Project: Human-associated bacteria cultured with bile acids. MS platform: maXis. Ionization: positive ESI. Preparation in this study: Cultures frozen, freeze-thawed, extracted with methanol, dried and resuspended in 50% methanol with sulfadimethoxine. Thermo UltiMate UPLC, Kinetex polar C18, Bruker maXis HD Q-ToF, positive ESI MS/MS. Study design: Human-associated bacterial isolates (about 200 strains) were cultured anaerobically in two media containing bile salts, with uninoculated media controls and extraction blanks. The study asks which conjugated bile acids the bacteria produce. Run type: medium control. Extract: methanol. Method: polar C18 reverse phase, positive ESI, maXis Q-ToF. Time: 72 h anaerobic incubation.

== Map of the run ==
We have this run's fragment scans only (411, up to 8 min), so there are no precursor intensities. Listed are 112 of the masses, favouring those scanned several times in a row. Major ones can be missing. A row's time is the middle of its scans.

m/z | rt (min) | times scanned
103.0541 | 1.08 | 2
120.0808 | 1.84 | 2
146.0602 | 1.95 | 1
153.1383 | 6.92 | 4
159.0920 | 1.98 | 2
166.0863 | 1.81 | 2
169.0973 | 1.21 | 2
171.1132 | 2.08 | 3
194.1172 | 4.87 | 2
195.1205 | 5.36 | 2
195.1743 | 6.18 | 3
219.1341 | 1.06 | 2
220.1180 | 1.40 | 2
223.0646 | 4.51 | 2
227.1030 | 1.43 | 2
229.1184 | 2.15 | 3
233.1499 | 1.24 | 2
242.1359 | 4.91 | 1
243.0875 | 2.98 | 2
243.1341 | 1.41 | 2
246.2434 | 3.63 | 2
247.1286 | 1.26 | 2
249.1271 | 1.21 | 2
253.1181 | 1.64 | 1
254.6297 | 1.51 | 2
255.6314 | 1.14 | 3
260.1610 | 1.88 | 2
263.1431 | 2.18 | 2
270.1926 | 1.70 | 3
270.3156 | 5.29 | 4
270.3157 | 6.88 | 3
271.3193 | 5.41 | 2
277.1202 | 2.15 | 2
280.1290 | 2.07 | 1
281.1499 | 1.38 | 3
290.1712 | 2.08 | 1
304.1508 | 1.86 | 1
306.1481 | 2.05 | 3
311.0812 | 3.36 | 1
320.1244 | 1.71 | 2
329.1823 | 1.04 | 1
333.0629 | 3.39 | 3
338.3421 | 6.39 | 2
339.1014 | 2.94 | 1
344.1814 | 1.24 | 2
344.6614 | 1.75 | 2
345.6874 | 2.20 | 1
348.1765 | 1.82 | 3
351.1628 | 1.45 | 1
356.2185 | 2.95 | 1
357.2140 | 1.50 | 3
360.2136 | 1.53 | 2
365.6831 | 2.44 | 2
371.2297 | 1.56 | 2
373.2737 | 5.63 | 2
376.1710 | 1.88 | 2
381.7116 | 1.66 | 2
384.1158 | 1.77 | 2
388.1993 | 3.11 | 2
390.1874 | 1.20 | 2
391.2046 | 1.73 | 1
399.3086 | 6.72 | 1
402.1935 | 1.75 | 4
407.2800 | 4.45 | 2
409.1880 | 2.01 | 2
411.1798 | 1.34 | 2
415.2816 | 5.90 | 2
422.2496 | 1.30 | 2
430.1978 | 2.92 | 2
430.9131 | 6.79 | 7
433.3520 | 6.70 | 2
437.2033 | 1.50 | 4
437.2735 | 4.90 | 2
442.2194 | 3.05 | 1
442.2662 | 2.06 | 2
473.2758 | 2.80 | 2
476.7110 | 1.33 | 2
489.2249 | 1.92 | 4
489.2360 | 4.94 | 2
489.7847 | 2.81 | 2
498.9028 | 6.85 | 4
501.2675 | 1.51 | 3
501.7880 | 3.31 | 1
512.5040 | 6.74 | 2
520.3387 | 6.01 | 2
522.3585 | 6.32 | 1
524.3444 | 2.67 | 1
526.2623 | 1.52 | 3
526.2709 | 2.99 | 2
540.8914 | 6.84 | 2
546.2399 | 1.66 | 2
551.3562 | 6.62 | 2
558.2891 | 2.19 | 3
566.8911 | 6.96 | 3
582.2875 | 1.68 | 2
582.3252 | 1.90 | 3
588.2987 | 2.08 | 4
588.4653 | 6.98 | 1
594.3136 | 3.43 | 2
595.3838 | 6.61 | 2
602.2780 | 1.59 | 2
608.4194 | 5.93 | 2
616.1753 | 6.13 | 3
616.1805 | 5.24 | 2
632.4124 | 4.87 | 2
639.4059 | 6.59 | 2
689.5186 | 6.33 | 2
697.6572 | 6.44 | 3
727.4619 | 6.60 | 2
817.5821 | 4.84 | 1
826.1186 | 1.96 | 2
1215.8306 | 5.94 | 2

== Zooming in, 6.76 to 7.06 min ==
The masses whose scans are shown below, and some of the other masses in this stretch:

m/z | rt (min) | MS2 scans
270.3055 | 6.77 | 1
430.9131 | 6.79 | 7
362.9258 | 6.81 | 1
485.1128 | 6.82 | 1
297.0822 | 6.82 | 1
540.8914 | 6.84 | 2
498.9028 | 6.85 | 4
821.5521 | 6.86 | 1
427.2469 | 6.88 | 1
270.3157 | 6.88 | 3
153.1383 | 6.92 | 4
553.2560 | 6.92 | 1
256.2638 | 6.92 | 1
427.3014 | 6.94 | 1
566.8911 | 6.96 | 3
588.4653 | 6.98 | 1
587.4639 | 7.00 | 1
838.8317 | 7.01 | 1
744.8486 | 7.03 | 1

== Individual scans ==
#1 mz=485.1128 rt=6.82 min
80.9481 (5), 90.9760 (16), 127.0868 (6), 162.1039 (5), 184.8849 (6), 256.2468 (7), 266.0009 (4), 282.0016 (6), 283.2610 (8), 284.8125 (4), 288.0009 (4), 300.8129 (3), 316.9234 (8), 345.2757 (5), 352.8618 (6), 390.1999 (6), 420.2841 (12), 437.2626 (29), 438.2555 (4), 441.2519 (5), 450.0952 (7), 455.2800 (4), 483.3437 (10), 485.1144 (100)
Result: Tentative composition C23H21F3N2NaO3S+. This ion alone may not settle the call.

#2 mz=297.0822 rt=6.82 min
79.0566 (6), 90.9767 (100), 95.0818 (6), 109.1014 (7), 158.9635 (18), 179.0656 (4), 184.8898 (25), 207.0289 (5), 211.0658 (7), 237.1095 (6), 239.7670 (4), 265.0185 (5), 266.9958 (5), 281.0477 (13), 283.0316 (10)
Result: Likely inorganic or metal-containing ion. Estimated probability 0.80.

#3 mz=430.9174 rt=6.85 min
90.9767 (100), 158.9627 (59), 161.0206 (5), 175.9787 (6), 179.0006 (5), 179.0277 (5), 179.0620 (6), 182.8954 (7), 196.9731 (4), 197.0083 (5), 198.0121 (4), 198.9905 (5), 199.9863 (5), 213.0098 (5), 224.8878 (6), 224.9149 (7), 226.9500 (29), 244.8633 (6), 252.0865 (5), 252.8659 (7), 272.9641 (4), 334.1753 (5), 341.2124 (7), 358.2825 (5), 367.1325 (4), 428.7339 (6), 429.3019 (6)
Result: Likely salt cluster ion. Estimated probability 0.80.

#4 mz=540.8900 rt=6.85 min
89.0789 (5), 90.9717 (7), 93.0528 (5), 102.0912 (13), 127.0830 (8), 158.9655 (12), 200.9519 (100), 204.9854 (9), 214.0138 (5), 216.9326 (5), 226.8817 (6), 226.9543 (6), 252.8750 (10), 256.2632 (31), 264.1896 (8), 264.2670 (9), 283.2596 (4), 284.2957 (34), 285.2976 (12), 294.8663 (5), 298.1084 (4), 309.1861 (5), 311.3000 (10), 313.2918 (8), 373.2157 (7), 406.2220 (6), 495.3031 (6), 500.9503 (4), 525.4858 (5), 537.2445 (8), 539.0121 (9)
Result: Likely inorganic or metal-containing ion. A better scan would help confirm this. Estimated probability 0.74.

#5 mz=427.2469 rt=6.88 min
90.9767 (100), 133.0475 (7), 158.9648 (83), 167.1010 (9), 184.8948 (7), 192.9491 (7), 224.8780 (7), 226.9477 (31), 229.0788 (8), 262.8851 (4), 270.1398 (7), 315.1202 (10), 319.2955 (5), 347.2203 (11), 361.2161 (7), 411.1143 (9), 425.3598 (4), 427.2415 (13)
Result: Tentative composition C24H36NaO5+. A better scan would help confirm this. Some main peaks are unassigned, so the spectrum may be mixed.

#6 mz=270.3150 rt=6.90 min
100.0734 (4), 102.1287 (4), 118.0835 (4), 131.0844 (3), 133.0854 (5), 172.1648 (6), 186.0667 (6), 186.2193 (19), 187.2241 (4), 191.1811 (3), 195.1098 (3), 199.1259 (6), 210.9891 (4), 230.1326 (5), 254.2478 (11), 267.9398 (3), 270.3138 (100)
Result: Tentative composition C18H40N+.

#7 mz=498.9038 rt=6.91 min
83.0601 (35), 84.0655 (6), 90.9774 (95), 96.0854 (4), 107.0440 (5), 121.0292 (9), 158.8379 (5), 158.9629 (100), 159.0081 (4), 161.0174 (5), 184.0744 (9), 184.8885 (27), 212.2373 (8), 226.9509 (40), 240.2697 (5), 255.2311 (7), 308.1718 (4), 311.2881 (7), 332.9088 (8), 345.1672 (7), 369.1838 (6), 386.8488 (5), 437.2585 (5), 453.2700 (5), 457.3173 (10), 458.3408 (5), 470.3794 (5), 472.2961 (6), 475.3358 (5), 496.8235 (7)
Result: Likely salt cluster ion. Estimated probability 0.80.

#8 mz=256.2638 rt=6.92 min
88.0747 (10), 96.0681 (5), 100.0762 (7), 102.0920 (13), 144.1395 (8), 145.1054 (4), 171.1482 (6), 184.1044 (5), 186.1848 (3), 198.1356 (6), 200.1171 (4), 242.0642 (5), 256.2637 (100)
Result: Likely formula C16H33NO ([M+H]+, ion C16H34NO+).

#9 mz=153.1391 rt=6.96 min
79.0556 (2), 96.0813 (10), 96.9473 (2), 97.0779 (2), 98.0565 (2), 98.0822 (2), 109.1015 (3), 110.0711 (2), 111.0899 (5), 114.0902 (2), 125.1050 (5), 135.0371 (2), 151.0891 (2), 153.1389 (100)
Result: The ion is C9H17N2+.

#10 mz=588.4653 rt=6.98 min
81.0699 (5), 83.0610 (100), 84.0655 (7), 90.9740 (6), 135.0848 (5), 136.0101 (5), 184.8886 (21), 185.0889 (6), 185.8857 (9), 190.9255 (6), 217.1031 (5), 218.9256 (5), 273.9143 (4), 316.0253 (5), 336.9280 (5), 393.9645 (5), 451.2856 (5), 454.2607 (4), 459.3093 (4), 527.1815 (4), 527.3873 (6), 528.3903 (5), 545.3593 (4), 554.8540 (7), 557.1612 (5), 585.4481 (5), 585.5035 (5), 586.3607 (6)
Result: Fragments with one fitting formula: 83.0610 C4H7N2+, 81.0699 C6H9+.

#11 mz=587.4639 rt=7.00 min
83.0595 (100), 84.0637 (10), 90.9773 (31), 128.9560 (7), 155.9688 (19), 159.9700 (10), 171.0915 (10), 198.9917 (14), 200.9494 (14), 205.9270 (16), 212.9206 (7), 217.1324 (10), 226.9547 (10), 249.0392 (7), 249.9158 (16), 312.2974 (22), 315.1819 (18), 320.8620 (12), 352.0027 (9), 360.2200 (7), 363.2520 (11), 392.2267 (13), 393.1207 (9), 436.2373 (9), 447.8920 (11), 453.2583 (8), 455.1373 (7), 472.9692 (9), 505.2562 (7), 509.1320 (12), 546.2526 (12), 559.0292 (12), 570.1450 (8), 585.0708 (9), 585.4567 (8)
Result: Fragments with one fitting formula: 171.0915 C11H11N2+, 83.0595 C4H7N2+.

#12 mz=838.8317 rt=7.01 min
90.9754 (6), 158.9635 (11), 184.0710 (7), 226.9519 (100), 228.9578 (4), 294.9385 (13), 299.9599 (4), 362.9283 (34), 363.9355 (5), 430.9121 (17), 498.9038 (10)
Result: Likely salt cluster ion: C9H8O17F12P2Na7+. Estimated probability 0.76.

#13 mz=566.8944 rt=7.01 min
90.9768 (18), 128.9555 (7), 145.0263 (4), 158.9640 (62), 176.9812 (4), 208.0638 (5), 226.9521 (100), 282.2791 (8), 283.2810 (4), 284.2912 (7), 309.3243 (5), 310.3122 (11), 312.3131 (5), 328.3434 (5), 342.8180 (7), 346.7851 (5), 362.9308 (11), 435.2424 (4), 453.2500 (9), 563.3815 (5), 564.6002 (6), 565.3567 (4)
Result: Likely inorganic or metal-containing ion. Estimated probability 0.80.

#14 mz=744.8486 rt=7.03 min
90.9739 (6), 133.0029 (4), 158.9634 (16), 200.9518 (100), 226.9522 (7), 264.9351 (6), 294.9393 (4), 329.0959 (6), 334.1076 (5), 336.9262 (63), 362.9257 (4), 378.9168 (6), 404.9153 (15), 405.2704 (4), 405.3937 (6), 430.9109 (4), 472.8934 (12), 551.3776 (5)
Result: Likely salt cluster ion: C8H13O22PNa11+. Estimated probability 0.62.

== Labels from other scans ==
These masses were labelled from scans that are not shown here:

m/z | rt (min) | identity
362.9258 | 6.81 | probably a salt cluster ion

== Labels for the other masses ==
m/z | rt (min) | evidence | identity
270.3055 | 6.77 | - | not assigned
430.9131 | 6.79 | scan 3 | probably a salt cluster ion
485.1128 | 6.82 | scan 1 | tentatively C23H21F3N2NaO3S+
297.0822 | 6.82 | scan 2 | probably an inorganic or metal-containing ion
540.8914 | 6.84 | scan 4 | probably an inorganic or metal-containing ion
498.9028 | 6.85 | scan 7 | probably a salt cluster ion
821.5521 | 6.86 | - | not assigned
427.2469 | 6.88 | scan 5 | tentatively C24H36NaO5+ (the spectrum may be mixed)
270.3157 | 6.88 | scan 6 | tentatively C18H40N+
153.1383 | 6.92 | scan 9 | probably C9H17N2+
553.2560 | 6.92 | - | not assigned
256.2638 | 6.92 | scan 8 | probably C16H33NO [M+H]+
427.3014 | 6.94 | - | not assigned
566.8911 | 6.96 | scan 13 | probably an inorganic or metal-containing ion
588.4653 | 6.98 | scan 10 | not assigned
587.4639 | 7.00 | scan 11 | not assigned
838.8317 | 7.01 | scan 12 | probably a salt cluster ion
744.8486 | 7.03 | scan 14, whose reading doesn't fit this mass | not assigned